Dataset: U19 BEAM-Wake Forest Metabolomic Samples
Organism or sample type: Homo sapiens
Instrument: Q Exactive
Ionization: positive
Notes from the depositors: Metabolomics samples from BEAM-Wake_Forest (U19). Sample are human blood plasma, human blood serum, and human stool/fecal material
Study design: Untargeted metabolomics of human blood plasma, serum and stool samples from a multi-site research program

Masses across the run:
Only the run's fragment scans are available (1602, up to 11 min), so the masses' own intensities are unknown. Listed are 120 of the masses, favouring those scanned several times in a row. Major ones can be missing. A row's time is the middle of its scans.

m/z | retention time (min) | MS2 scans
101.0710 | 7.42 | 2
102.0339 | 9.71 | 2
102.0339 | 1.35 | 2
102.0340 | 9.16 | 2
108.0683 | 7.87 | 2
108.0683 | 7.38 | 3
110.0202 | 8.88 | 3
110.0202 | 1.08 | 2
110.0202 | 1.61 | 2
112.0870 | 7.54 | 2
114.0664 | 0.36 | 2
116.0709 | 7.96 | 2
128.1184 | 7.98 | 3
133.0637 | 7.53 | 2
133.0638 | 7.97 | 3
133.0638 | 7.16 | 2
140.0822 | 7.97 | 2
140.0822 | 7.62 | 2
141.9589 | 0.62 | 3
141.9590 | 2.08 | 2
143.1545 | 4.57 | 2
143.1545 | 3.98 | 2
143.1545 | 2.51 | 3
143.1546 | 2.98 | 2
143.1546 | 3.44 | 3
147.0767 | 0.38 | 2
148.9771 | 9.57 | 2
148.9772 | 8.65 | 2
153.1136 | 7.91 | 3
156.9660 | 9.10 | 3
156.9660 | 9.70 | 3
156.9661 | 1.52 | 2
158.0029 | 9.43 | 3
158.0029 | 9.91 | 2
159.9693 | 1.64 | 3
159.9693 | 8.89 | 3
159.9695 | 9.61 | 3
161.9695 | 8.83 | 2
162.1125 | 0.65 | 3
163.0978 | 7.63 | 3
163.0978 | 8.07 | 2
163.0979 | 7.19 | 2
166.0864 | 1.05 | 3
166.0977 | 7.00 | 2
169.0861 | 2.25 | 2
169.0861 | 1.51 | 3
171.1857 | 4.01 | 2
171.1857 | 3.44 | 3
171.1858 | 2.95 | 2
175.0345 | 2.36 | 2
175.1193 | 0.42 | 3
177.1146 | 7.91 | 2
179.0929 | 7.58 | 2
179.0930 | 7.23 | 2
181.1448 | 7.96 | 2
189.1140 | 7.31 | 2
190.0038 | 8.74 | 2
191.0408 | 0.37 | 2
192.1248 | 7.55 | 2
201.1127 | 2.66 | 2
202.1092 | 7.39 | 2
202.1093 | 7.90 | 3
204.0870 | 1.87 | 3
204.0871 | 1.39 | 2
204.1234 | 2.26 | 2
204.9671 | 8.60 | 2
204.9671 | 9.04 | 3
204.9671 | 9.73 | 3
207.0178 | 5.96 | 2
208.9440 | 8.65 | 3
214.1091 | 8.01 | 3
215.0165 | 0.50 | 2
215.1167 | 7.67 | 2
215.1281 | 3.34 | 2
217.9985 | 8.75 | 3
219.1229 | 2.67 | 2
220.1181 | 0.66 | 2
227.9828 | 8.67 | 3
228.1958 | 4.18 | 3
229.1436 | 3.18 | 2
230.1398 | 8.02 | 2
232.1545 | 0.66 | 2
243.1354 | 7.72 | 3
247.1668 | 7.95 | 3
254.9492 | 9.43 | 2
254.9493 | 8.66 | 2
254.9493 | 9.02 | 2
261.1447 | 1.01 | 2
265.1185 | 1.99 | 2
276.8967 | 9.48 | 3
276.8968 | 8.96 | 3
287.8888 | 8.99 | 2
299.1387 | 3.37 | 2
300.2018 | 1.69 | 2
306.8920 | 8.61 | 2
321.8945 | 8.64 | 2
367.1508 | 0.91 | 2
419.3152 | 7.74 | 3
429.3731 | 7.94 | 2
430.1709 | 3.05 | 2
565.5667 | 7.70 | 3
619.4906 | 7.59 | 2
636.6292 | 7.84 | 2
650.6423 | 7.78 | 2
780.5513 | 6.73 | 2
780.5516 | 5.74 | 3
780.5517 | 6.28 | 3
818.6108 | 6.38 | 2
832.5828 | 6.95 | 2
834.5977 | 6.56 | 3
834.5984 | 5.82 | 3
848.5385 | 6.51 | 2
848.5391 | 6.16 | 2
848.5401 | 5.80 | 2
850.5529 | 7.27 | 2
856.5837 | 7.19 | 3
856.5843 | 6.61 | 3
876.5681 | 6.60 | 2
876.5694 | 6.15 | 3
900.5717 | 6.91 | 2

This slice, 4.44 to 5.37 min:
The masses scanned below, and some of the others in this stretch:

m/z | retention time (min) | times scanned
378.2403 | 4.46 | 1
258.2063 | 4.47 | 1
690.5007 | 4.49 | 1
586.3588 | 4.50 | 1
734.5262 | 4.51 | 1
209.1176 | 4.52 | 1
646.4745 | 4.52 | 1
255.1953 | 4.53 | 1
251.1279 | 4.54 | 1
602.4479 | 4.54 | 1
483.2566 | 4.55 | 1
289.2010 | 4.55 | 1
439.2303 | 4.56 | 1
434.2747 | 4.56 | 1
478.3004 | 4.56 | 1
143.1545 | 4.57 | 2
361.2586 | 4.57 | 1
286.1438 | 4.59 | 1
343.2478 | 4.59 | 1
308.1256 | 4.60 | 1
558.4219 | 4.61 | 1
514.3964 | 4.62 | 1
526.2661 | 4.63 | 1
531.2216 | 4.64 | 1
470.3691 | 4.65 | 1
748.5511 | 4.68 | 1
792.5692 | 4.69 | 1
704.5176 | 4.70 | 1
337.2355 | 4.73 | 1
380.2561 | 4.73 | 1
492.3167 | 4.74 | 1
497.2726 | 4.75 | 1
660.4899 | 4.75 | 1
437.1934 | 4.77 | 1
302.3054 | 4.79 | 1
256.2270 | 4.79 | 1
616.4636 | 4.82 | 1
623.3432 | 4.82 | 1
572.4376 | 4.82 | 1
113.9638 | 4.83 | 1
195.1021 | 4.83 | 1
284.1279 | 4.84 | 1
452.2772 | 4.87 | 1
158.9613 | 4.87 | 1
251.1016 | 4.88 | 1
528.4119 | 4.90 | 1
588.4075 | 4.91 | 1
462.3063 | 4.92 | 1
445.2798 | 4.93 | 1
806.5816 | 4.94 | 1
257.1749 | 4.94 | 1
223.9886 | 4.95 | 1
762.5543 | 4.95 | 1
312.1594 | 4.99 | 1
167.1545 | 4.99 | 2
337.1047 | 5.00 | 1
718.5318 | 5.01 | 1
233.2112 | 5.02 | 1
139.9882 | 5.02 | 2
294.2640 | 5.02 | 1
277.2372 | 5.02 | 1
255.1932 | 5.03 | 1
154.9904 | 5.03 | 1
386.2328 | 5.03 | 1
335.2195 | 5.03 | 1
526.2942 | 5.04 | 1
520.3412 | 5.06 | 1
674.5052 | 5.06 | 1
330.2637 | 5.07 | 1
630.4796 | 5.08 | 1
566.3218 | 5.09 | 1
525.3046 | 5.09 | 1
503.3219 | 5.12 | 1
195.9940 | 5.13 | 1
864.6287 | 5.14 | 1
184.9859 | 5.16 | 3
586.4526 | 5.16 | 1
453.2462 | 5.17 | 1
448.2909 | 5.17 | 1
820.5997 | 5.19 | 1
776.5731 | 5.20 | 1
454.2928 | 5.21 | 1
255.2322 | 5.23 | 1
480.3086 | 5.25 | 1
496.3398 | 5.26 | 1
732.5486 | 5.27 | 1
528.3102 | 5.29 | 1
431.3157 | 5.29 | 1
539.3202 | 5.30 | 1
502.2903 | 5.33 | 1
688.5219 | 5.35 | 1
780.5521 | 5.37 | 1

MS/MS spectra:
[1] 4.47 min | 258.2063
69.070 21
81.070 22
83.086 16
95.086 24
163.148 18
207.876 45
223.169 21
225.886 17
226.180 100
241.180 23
Ion C14H28NO3+, likely [M+H]+ of C14H27NO3; structure open. Estimated probability 0.86.
Annotated peaks: m/z 69.070 C5H9+; m/z 81.070 C6H9+; m/z 83.086 C6H11+; m/z 95.086 C7H11+; m/z 163.148 C12H19+; m/z 223.169 C14H23O2+ (loss of H2O + NH3); m/z 226.180 C13H24NO2+ (loss of CH4O); m/z 241.180 C14H25O3+ (loss of NH3)

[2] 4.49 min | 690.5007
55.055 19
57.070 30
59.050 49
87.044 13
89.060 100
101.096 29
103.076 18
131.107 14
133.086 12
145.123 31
Ion C33H72NO13+, likely [M+NH4]+ of C33H68O13; structure open. Estimated probability 0.98. Class: Organooxygen compounds.
Annotated peaks: m/z 55.055 C4H7+; m/z 57.070 C4H9+; m/z 59.050 C3H7O+; m/z 87.044 C4H7O2+; m/z 89.060 C4H9O2+; m/z 101.096 C6H13O+; m/z 103.076 C5H11O2+; m/z 131.107 C7H15O2+; m/z 133.086 C6H13O3+; m/z 145.123 C8H17O2+

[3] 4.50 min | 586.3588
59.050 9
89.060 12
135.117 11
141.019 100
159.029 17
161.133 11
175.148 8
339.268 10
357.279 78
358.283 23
Ion C30H52NO10+, likely [M+NH4]+ of C30H48O10; structure open. Estimated probability 0.97. Class: Steroids and steroid derivatives.
Possible structures for C30H48O10 [M+NH4]+ (probability): 0.10 hyodeoxycholate 6-O-(beta-glucuronate), CC(CCC(=O)O)C1CCC2C3CC(OC4OC(C(=O)O)C(O)C(O)C4O)C4CC(O)CCC4(C)C3CCC12C; 0.10 CC(CCC(=O)O)C1CCC2C3C(O)CC4CC(OC5OC(C(=O)O)C(O)C(O)C5O)CCC4(C)C3CCC12C; 0.05 chenodeoxycholoyl-24-O-(beta-glucuronate), CC(CCC(=O)OC1OC(C(=O)O)C(O)C(O)C1O)C1CCC2C3C(O)CC4CC(O)CCC4(C)C3CCC12C; 0.04 deoxycholic acid 3-glucuronide, CC(CCC(=O)O)C1CCC2C3CCC4CC(OC5OC(C(=O)O)C(O)C(O)C5O)CCC4(C)C3CC(O)C12C; 0.71 not listed
Annotated peaks: m/z 59.050 C3H7O+; m/z 89.060 C4H9O2+; m/z 135.117 C10H15+; m/z 141.019 C6H5O4+; m/z 159.029 C6H7O5+; m/z 161.133 C12H17+; m/z 175.148 C13H19+; m/z 357.279 C24H37O2+

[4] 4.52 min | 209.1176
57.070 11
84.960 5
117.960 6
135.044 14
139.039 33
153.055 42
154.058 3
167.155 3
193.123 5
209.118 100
The ion is C12H17O3+. Estimated probability 0.99.
Annotated peaks: m/z 57.070 C4H9+; m/z 135.044 C8H7O2+ (loss of C4H10O); m/z 139.039 C7H7O3+ (loss of C5H10); m/z 153.055 C8H9O3+ (loss of C4H8); m/z 209.118 C12H17O3+ (precursor)

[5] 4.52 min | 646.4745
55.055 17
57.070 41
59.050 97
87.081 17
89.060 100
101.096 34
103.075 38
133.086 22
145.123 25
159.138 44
Ion C31H68NO12+, likely [M+NH4]+ of C31H64O12; structure open. Estimated probability 1.00. Class: Organooxygen compounds.
Annotated peaks: m/z 55.055 C4H7+; m/z 57.070 C4H9+; m/z 59.050 C3H7O+; m/z 87.081 C5H11O+; m/z 89.060 C4H9O2+; m/z 101.096 C6H13O+; m/z 103.075 C5H11O2+; m/z 133.086 C6H13O3+; m/z 145.123 C8H17O2+; m/z 159.138 C9H19O2+

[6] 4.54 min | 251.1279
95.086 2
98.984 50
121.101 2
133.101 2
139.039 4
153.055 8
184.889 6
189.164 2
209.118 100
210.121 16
The ion is C14H19O4+. Estimated probability 0.98.
Possible structures (probability): 0.07 CCCCCc1oc(CCC(=O)O)c(C(=O)O)c1C as [M+H-H2O]+; 0.03 (7-methoxy-2,2-dimethyl-3,4-dihydrochromen-6-yl) acetate, COc1cc2c(cc1OC(C)=O)CCC(C)(C)O2 as [M+H]+; 0.90 not listed
Annotated peaks: m/z 139.039 C7H7O3+; m/z 153.055 C8H9O3+ (loss of C6H10O); m/z 209.118 C12H17O3+ (loss of C2H2O)

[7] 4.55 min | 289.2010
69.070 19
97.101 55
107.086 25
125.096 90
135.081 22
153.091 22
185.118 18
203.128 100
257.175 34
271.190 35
Ion C15H29O5+, likely [M+H]+ of C15H28O5; structure open. Estimated probability 1.00. Class: Fatty Acyls.
Possible structures for C15H28O5 [M+H]+ (probability): 0.11 COC(=O)CCCCCCCC(=O)OCC(C)(C)CO (in silico); 0.89 not listed
Annotated peaks: m/z 69.070 C5H9+; m/z 97.101 C7H13+; m/z 107.086 C8H11+; m/z 125.096 C8H13O+; m/z 135.081 C9H11O+; m/z 153.091 C9H13O2+; m/z 185.118 C10H17O3+; m/z 203.128 C10H19O4+ (loss of C5H10O); m/z 257.175 C14H25O4+ (loss of CH4O); m/z 271.190 C15H27O4+ (loss of H2O)

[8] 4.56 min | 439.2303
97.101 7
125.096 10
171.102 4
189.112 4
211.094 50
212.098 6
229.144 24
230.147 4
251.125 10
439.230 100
Ion C21H36NaO8+, likely [M+Na]+ of C21H36O8; structure open. Estimated probability 0.98.
Possible structures for C21H36O8 [M+Na]+ (probability): 0.50 9-[2-(8-carboxyoctanoyloxy)propoxy]-9-oxononanoic acid, CC(COC(=O)CCCCCCCC(=O)O)OC(=O)CCCCCCCC(=O)O; 0.03 O=C(O)CCCCCCCC(=O)OCCCOC(=O)CCCCCCCC(=O)O (in silico); 0.47 not listed
Annotated peaks: m/z 97.101 C7H13+; m/z 125.096 C8H13O+; m/z 171.102 C9H15O3+; m/z 189.112 C9H17O4+; m/z 211.094 C9H16NaO4+; m/z 229.144 C12H21O4+; m/z 251.125 C12H20NaO4+; m/z 439.230 C21H36NaO8+ (precursor)

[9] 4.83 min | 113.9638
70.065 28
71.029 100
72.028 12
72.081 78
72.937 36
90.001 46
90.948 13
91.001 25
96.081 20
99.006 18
No confident match or formula.

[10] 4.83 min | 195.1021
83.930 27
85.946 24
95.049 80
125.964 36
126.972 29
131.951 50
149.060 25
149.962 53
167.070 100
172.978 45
Ion C11H15O3+, likely [M+H]+ of C11H14O3; structure open. Some main peaks are unassigned, so the spectrum may be mixed.

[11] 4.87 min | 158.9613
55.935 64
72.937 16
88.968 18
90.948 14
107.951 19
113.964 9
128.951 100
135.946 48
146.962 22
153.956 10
Reads as salt cluster ion. Estimated probability 0.80.

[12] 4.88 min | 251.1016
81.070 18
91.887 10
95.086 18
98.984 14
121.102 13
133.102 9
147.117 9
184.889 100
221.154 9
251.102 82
Fragments with one fitting formula: 121.102 C9H13+, 95.086 C7H11+, 81.070 C6H9+.

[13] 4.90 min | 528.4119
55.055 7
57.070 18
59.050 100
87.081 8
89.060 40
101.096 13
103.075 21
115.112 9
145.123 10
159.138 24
Ion C26H58NO9+, likely [M+NH4]+ of C26H54O9; structure open. Estimated probability 0.81. Class: Organooxygen compounds.
Annotated peaks: m/z 55.055 C4H7+; m/z 57.070 C4H9+; m/z 59.050 C3H7O+; m/z 87.081 C5H11O+; m/z 89.060 C4H9O2+; m/z 101.096 C6H13O+; m/z 103.075 C5H11O2+; m/z 115.112 C7H15O+; m/z 145.123 C8H17O2+; m/z 159.138 C9H19O2+

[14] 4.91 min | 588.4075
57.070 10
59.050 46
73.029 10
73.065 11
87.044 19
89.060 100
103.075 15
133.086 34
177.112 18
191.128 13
Fragments with one fitting formula: 133.086 C6H13O3+, 103.075 C5H11O2+, 89.060 C4H9O2+, 87.044 C4H7O2+, 73.065 C4H9O+, 73.029 C3H5O2+, 59.050 C3H7O+, 57.070 C4H9+. Often a marker: 133.086 (polyethylene glycol unit), 89.060 (polyethylene glycol unit); isomers are possible.

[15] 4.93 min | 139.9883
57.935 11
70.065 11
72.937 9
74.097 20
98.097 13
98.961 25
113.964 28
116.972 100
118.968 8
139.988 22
Reads as inorganic or metal-containing ion. Estimated probability 0.80.

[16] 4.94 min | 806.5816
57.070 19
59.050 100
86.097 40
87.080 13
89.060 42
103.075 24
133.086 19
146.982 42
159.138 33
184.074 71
Fragments with one fitting formula: 159.138 C9H19O2+, 133.086 C6H13O3+, 103.075 C5H11O2+, 89.060 C4H9O2+, 87.080 C5H11O+, 86.097 C5H12N+, 59.050 C3H7O+, 57.070 C4H9+. Often a marker: 133.086 (polyethylene glycol unit), 89.060 (polyethylene glycol unit); isomers are possible.

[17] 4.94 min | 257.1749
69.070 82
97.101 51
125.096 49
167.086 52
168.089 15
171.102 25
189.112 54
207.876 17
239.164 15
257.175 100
Ion C14H25O4+, likely [M+H]+ of C14H24O4; structure open. Estimated probability 0.83.
Possible structures for C14H24O4 [M+H]+ (probability): 0.20 1,7-dioxacyclohexadecane-8,16-dione, O=C1CCCCCCCC(=O)OCCCCCO1; 0.20 3,3-dimethyl-1,5-dioxacyclotetradecane-6,14-dione, CC1(C)COC(=O)CCCCCCCC(=O)OC1; 0.60 not listed
Annotated peaks: m/z 69.070 C5H9+; m/z 97.101 C7H13+; m/z 125.096 C8H13O+; m/z 171.102 C9H15O3+ (loss of C5H10O); m/z 189.112 C9H17O4+ (loss of C5H8); m/z 239.164 C14H23O3+ (loss of H2O); m/z 257.175 C14H25O4+ (precursor)

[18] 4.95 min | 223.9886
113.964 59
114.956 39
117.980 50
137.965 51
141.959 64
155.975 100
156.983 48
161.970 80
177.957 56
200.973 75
Reads as inorganic or metal-containing ion. Estimated probability 0.80.

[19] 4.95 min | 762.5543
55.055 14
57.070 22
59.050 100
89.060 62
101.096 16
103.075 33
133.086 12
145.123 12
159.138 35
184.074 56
Fragments with one fitting formula: 159.138 C9H19O2+, 145.123 C8H17O2+, 133.086 C6H13O3+, 103.075 C5H11O2+, 101.096 C6H13O+, 89.060 C4H9O2+, 59.050 C3H7O+, 57.070 C4H9+, 55.055 C4H7+. Often a marker: 89.060 (polyethylene glycol unit); isomers are possible.

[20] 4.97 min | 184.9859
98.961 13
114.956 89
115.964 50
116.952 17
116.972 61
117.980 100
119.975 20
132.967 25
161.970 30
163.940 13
Reads as inorganic or metal-containing ion. Estimated probability 0.80.

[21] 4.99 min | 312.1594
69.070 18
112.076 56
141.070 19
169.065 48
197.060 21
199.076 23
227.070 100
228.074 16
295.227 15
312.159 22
Likely Piperettine, O=C(C=CC=CC=Cc1ccc2c(c1)OCO2)N1CCCCC1 (C19H21NO3, [M+H]+). Estimated probability 0.71. Class: Benzodioxoles.
Possible structures for C19H21NO3 [M+H]+ (probability): 0.71 Piperettine, O=C(C=CC=CC=Cc1ccc2c(c1)OCO2)N1CCCCC1; 0.29 not listed
Annotated peaks: m/z 69.070 C5H9+; m/z 112.076 C6H10NO+ (*C(=O)N1CCCCC1); m/z 141.070 C11H9+; m/z 169.065 C12H9O+; m/z 197.060 C13H9O2+; m/z 199.076 C13H11O2+ (*C=CC=CC=Cc1ccc2c(c1)OCO2); m/z 227.070 C14H11O3+ (*C(=O)C=CC=CC=Cc1ccc2c(c1)OCO2); m/z 312.159 C19H22NO3+ (precursor)

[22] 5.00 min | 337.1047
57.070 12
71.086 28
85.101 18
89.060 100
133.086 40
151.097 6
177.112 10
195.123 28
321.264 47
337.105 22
Best ion formula, uncertain: C18H18NaO5+. Another ion of the same compound would help confirm this. Estimated probability 0.85.
Annotated peaks: m/z 57.070 C4H9+; m/z 71.086 C5H11+; m/z 85.101 C6H13+; m/z 337.105 C18H18NaO5+ (precursor)

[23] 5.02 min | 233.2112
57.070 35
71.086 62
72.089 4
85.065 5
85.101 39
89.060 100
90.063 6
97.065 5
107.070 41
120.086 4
[M+H]+ of C13H28O3; best candidate, uncertain: 2-(2-nonoxyethoxy)ethanol, CCCCCCCCCOCCOCCO. Estimated probability 0.57. Class: Organooxygen compounds.
Possible structures for C13H28O3 [M+H]+ (probability): 0.57 2-(2-nonoxyethoxy)ethanol, CCCCCCCCCOCCOCCO; 0.04 2-[2-(7-methyloctoxy)ethoxy]ethanol, CC(C)CCCCCCOCCOCCO; 0.39 not listed
Annotated peaks: m/z 57.070 C4H9+; m/z 71.086 C5H11+; m/z 85.065 C5H9O+; m/z 85.101 C6H13+; m/z 97.065 C6H9O+; m/z 107.070 C4H11O3+

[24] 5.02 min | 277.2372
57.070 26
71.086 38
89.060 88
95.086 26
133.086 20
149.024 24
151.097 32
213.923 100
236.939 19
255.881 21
The ion is C15H33O4+. Estimated probability 1.00. Class: Organooxygen compounds.
Annotated peaks: m/z 57.070 C4H9+; m/z 71.086 C5H11+; m/z 95.086 C7H11+; m/z 151.097 C6H15O4+

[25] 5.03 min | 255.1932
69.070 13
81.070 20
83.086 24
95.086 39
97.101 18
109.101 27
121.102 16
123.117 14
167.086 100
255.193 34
Appears at about the same time as scan 23, and together they fit one molecule, C13H28O3, as [M+H]+ there and [M+Na]+ here. So this ion is probably C13H28NaO3+.
Annotated peaks: m/z 69.070 C5H9+; m/z 81.070 C6H9+; m/z 83.086 C6H11+; m/z 95.086 C7H11+; m/z 97.101 C7H13+; m/z 109.101 C8H13+; m/z 121.102 C9H13+; m/z 123.117 C9H15+; m/z 255.193 C13H28NaO3+ (precursor)

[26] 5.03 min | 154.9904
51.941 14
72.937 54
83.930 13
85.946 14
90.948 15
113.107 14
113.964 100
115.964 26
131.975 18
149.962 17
Reads as inorganic or metal-containing ion. Estimated probability 0.80.

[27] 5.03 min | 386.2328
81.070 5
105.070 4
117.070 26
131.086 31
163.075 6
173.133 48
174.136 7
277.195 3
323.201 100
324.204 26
[M+NH4]+ of C23H28O4; best candidate, uncertain: CC(C(=O)O)c1ccc(CCCCCc2ccc(C(C)C(=O)O)cc2)cc1. Estimated probability 0.54. Class: Prenol lipids.
Possible structures for C23H28O4 [M+NH4]+ (probability): 0.54 CC(C(=O)O)c1ccc(CCCCCc2ccc(C(C)C(=O)O)cc2)cc1; 0.09 2-[4-[7-[4-(carboxymethyl)phenyl]heptyl]phenyl]acetic acid, O=C(O)Cc1ccc(CCCCCCCc2ccc(CC(=O)O)cc2)cc1; 0.05 CC(C(=O)O)c1ccc(CC(C)(C)Cc2ccc(C(C)C(=O)O)cc2)cc1; 0.32 not listed
Annotated peaks: m/z 81.070 C6H9+; m/z 105.070 C8H9+; m/z 117.070 C9H9+; m/z 131.086 C10H11+; m/z 163.075 C10H11O2+; m/z 173.133 C13H17+; m/z 323.201 C22H27O2+ (loss of CH5NO2)

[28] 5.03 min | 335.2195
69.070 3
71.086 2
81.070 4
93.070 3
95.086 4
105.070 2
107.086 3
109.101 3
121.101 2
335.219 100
Ion C18H32NaO4+, likely [M+Na]+ of C18H32O4; structure open. This scan alone may not settle the call. Estimated probability 0.91.
Annotated peaks: m/z 69.070 C5H9+; m/z 71.086 C5H11+; m/z 81.070 C6H9+; m/z 93.070 C7H9+; m/z 95.086 C7H11+; m/z 105.070 C8H9+; m/z 107.086 C8H11+; m/z 109.101 C8H13+; m/z 121.101 C9H13+; m/z 335.219 C18H32NaO4+ (precursor)

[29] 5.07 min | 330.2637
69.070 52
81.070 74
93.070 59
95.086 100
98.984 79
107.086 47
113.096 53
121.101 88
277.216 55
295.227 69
Elutes with scan 28, and together they fit one molecule, C18H32O4, as [M+Na]+ there and [M+NH4]+ here. Tentatively CCCCCC1OC1CC1OC1CCCCCCCC(=O)O or a related isomer (C18H32O4, [M+NH4]+). Estimated probability 0.52.
Possible structures for C18H32O4 [M+NH4]+ (probability): 0.36 CCCCCC1OC1CC1OC1CCCCCCCC(=O)O; 0.64 not listed
Annotated peaks: m/z 69.070 C5H9+; m/z 81.070 C6H9+; m/z 93.070 C7H9+; m/z 95.086 C7H11+; m/z 107.086 C8H11+; m/z 113.096 C7H13O+; m/z 121.101 C9H13+; m/z 277.216 C18H29O2+ (loss of 2 H2O + NH3); m/z 295.227 C18H31O3+ (loss of H2O + NH3)

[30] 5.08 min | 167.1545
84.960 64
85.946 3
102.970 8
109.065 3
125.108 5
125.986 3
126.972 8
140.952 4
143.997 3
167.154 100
Best ion formula, uncertain: C10H19N2+. This spectrum alone may not be enough to confirm it.

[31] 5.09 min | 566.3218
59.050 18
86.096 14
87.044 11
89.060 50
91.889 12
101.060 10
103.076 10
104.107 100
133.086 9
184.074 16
Tentatively the lipid LPC 20:4 (C28H50NO7P, [M+Na]+). Estimated probability 0.59.
Annotated peaks: m/z 59.050 C3H7O+; m/z 86.096 C5H12N+; m/z 87.044 C4H7O2+; m/z 101.060 C5H9O2+; m/z 103.076 C5H11O2+; m/z 104.107 C5H14NO+

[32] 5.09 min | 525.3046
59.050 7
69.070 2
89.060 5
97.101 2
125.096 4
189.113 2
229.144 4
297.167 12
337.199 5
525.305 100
Best ion formula, uncertain: C26H46NaO9+. Another ion of the same compound would help confirm this. Estimated probability 0.72.
Annotated peaks: m/z 59.050 C3H7O+; m/z 69.070 C5H9+; m/z 89.060 C4H9O2+; m/z 97.101 C7H13+; m/z 125.096 C8H13O+; m/z 189.113 C9H17O4+; m/z 229.144 C12H21O4+; m/z 297.167 C14H26NaO5+; m/z 337.199 C17H30NaO5+; m/z 525.305 C26H46NaO9+ (precursor)

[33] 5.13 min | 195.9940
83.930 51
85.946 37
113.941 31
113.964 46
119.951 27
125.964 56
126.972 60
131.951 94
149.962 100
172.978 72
Reads as inorganic or metal-containing ion. Estimated probability 0.80.

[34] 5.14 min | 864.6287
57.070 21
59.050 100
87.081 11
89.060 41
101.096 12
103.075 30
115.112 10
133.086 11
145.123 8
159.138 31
Fragments with one fitting formula: 159.138 C9H19O2+, 145.123 C8H17O2+, 133.086 C6H13O3+, 115.112 C7H15O+, 103.075 C5H11O2+, 101.096 C6H13O+, 89.060 C4H9O2+, 87.081 C5H11O+, 59.050 C3H7O+, 57.070 C4H9+. Often a marker: 89.060 (polyethylene glycol unit); isomers are possible.

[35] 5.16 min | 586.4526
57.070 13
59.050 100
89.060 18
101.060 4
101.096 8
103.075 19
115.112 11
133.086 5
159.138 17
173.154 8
Ion C29H64NO10+, likely [M+NH4]+ of C29H60O10; structure open. Estimated probability 0.90. Class: Organooxygen compounds.
Annotated peaks: m/z 57.070 C4H9+; m/z 59.050 C3H7O+; m/z 89.060 C4H9O2+; m/z 101.060 C5H9O2+; m/z 101.096 C6H13O+; m/z 103.075 C5H11O2+; m/z 115.112 C7H15O+; m/z 133.086 C6H13O3+; m/z 159.138 C9H19O2+; m/z 173.154 C10H21O2+

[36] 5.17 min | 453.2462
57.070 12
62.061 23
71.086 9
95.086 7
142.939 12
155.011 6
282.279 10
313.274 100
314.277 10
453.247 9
Ion C22H38NaO8+, likely [M+Na]+ of C22H38O8; structure open. Another ion of the same compound would help confirm this. Estimated probability 0.92.
Annotated peaks: m/z 57.070 C4H9+; m/z 71.086 C5H11+; m/z 95.086 C7H11+; m/z 313.274 C19H37O3+; m/z 453.247 C22H38NaO8+ (precursor)

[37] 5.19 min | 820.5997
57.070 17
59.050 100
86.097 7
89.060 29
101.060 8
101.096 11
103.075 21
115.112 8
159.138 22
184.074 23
Best ion formula, uncertain: C40H86NO15+. Estimated probability 0.58.
Annotated peaks: m/z 57.070 C4H9+; m/z 59.050 C3H7O+; m/z 89.060 C4H9O2+; m/z 101.060 C5H9O2+; m/z 101.096 C6H13O+; m/z 103.075 C5H11O2+; m/z 115.112 C7H15O+; m/z 159.138 C9H19O2+

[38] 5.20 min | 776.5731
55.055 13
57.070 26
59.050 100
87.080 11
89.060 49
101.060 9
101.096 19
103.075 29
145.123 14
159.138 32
Ion C38H82NO14+, likely [M+NH4]+ of C38H78O14; structure open. Estimated probability 0.79.
Annotated peaks: m/z 55.055 C4H7+; m/z 57.070 C4H9+; m/z 59.050 C3H7O+; m/z 87.080 C5H11O+; m/z 89.060 C4H9O2+; m/z 101.060 C5H9O2+; m/z 101.096 C6H13O+; m/z 103.075 C5H11O2+; m/z 145.123 C8H17O2+; m/z 159.138 C9H19O2+

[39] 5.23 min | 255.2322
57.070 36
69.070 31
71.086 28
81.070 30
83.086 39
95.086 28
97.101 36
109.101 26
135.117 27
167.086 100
The ion is C16H31O2+. Estimated probability 1.00.
Annotated peaks: m/z 57.070 C4H9+; m/z 69.070 C5H9+; m/z 71.086 C5H11+; m/z 81.070 C6H9+; m/z 83.086 C6H11+; m/z 95.086 C7H11+; m/z 97.101 C7H13+; m/z 109.101 C8H13+; m/z 135.117 C10H15+

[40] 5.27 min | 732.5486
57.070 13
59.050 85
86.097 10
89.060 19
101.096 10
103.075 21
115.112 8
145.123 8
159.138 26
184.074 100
Fragments with one fitting formula: 159.138 C9H19O2+, 145.123 C8H17O2+, 115.112 C7H15O+, 103.075 C5H11O2+, 101.096 C6H13O+, 89.060 C4H9O2+, 86.097 C5H12N+, 59.050 C3H7O+, 57.070 C4H9+. Often a marker: 89.060 (polyethylene glycol unit); isomers are possible.

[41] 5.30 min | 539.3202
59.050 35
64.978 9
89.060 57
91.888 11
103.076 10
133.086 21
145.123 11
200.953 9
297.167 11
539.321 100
Fragments with one fitting formula: 145.123 C8H17O2+, 133.086 C6H13O3+, 103.076 C5H11O2+, 89.060 C4H9O2+, 59.050 C3H7O+. Often a marker: 133.086 (polyethylene glycol unit), 89.060 (polyethylene glycol unit); isomers are possible.

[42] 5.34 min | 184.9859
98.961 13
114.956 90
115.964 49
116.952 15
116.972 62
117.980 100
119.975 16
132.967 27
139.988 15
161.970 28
Reads as inorganic or metal-containing ion. Estimated probability 0.80.

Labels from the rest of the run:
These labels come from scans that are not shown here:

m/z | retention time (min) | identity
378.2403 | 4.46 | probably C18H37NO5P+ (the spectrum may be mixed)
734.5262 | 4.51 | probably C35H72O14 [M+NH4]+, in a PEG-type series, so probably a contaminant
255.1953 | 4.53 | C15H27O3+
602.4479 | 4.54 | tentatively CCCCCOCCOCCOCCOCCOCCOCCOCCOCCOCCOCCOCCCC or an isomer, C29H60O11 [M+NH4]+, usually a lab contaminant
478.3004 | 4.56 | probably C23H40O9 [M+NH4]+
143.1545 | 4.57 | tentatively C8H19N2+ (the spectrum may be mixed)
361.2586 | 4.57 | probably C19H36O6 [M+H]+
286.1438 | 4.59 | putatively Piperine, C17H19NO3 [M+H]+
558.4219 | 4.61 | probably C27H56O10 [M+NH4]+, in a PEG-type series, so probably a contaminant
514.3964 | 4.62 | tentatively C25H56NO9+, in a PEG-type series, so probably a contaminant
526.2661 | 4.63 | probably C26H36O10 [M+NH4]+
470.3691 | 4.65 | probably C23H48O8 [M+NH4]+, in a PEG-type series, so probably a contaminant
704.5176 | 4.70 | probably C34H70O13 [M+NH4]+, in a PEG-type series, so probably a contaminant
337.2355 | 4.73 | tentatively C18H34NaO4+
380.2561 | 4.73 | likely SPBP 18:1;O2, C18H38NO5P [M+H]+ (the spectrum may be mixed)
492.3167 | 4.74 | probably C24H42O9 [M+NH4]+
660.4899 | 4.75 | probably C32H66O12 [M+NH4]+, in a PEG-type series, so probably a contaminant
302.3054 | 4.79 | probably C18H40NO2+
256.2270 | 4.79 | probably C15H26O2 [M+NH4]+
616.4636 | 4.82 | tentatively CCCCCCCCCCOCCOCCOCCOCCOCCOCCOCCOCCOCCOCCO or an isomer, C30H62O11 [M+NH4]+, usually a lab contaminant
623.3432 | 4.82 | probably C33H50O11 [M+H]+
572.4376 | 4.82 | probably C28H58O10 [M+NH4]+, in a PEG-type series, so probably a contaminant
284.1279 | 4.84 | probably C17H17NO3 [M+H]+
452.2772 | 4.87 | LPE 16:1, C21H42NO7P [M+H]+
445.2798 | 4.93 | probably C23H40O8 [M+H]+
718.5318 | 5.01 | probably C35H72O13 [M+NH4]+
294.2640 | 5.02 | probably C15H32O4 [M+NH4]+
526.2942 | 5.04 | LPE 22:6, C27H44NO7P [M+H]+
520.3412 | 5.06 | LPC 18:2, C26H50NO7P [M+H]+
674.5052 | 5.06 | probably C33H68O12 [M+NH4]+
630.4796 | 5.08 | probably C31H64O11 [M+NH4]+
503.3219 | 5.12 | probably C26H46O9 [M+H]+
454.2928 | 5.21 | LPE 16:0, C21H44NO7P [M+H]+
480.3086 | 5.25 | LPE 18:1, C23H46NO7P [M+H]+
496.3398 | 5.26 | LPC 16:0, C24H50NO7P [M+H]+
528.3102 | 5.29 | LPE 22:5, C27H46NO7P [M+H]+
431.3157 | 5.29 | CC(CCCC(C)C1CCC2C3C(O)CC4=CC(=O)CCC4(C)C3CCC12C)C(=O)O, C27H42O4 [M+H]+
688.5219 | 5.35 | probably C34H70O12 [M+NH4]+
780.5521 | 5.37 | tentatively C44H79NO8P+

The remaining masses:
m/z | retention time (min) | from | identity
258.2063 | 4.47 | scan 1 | probably C14H27NO3 [M+H]+
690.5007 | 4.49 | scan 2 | probably C33H68O13 [M+NH4]+, in a PEG-type series, so probably a contaminant
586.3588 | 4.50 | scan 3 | probably C30H48O10 [M+NH4]+
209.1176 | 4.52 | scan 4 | C12H17O3+
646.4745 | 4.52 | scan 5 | probably C31H64O12 [M+NH4]+, in a PEG-type series, so probably a contaminant
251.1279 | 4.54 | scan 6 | C14H19O4+
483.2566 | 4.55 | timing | probably [M+Na]+ of the molecule that gives 478.3004 (C23H40O9)
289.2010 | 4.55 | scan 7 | probably C15H28O5 [M+H]+
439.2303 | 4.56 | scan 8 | probably C21H36O8 [M+Na]+
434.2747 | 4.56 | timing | probably [M+NH4]+ of the molecule that gives 439.2303 (C21H36O8)
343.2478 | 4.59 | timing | probably [M+H-H2O]+ of the molecule that gives 361.2586 (C19H36O6)
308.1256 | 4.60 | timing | probably [M+Na]+ of the molecule that gives 286.1438 (putatively Piperine)
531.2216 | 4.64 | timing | probably [M+Na]+ of the molecule that gives 526.2661 (C26H36O10)
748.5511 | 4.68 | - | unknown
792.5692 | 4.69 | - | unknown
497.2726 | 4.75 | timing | probably [M+Na]+ of the molecule that gives 492.3167 (C24H42O9)
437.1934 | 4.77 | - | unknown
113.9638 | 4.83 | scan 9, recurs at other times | unknown (perhaps background, or a peak's tail)
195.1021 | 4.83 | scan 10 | probably C11H14O3 [M+H]+ (the spectrum may be mixed)
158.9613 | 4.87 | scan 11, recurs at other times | probably a salt cluster ion (perhaps background, or a peak's tail)
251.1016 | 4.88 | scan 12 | unknown
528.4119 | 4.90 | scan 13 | probably C26H54O9 [M+NH4]+, in a PEG-type series, so probably a contaminant
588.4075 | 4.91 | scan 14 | unknown
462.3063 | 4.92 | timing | probably [M+NH4]+ of the molecule that gives 445.2798 (C23H40O8)
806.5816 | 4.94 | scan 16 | unknown
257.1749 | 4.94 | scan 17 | probably C14H24O4 [M+H]+
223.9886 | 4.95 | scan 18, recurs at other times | probably an inorganic or metal-containing ion (perhaps background, or a peak's tail)
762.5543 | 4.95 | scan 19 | unknown
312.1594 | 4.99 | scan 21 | likely Piperettine, C19H21NO3 [M+H]+
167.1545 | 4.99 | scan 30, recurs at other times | tentatively C10H19N2+ (perhaps background, or a peak's tail)
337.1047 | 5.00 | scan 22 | tentatively C18H18NaO5+
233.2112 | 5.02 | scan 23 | tentatively 2-(2-nonoxyethoxy)ethanol, C13H28O3 [M+H]+, usually a lab contaminant
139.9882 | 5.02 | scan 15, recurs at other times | probably an inorganic or metal-containing ion (perhaps background, or a peak's tail)
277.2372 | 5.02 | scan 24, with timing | probably [M+H]+ of the molecule that gives 294.2640 (C15H32O4)
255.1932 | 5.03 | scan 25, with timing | probably [M+Na]+ of the molecule that gives 233.2112 (tentatively 2-(2-nonoxyethoxy)ethanol), usually a lab contaminant
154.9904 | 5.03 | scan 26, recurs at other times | probably an inorganic or metal-containing ion (perhaps background, or a peak's tail)
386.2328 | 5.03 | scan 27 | tentatively CC(C(=O)O)c1ccc(CCCCCc2ccc(C(C)C(=O)O)cc2)cc1, C23H28O4 [M+NH4]+
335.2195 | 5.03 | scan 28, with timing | probably [M+Na]+ of the molecule that gives 330.2637 (tentatively CCCCCC1OC1CC1OC1CCCCCCCC(=O)O or an isomer)
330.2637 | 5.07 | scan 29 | tentatively CCCCCC1OC1CC1OC1CCCCCCCC(=O)O or an isomer, C18H32O4 [M+NH4]+
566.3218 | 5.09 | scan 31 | tentatively LPC 20:4, C28H50NO7P [M+Na]+
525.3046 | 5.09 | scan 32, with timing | probably [M+Na]+ of the molecule that gives 503.3219 (C26H46O9)
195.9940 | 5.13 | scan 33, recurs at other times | probably an inorganic or metal-containing ion (perhaps background, or a peak's tail)
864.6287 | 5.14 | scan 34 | unknown
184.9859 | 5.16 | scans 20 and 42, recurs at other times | probably an inorganic or metal-containing ion (perhaps background, or a peak's tail)
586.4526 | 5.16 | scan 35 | probably C29H60O10 [M+NH4]+
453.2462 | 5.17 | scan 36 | probably C22H38O8 [M+Na]+
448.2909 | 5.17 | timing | probably [M+NH4]+ of the molecule that gives 453.2462 (C22H38O8)
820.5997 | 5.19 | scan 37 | tentatively C40H86NO15+
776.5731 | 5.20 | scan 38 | probably C38H78O14 [M+NH4]+
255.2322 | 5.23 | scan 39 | C16H31O2+
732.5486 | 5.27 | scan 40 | unknown
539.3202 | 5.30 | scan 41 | unknown
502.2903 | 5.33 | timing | probably [M+Na]+ of the molecule that gives 480.3086 (LPE 18:1)

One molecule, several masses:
- At 4.56 min, 2 masses probably come from one molecule, C21H36O8: 439.2303 [M+Na]+ and 434.2747 [M+NH4]+.
- At 4.56 min, 2 masses probably come from one molecule, C23H40O9: 478.3004 [M+NH4]+ and 483.2566 [M+Na]+.
- At 4.57 min, 2 masses probably come from one molecule, C19H36O6: 361.2586 [M+H]+ and 343.2478 [M+H-H2O]+.
- At 4.59 min, 2 masses probably come from one molecule, putatively Piperine (C17H19NO3): 286.1438 [M+H]+ and 308.1256 [M+Na]+.
- At 4.63 min, 2 masses probably come from one molecule, C26H36O10: 526.2661 [M+NH4]+ and 531.2216 [M+Na]+.
- At 4.74 min, 2 masses probably come from one molecule, C24H42O9: 492.3167 [M+NH4]+ and 497.2726 [M+Na]+.
- At 4.93 min, 2 masses probably come from one molecule, C23H40O8: 445.2798 [M+H]+ and 462.3063 [M+NH4]+.
- At 5.02 min, 2 masses probably come from one molecule, tentatively 2-(2-nonoxyethoxy)ethanol (C13H28O3), usually a lab contaminant: 233.2112 [M+H]+ and 255.1932 [M+Na]+.
- At 5.02 min, 2 masses probably come from one molecule, C15H32O4: 294.2640 [M+NH4]+ and 277.2372 [M+H]+.
- At 5.07 min, 2 masses probably come from one molecule, tentatively CCCCCC1OC1CC1OC1CCCCCCCC(=O)O or an isomer (C18H32O4): 330.2637 [M+NH4]+ and 335.2195 [M+Na]+.
- At 5.12 min, 2 masses probably come from one molecule, C26H46O9: 503.3219 [M+H]+ and 525.3046 [M+Na]+.
- At 5.17 min, 2 masses probably come from one molecule, C22H38O8: 453.2462 [M+Na]+ and 448.2909 [M+NH4]+.
- At 5.25 min, 2 masses probably come from one molecule, LPE 18:1 (C23H46NO7P): 480.3086 [M+H]+ and 502.2903 [M+Na]+.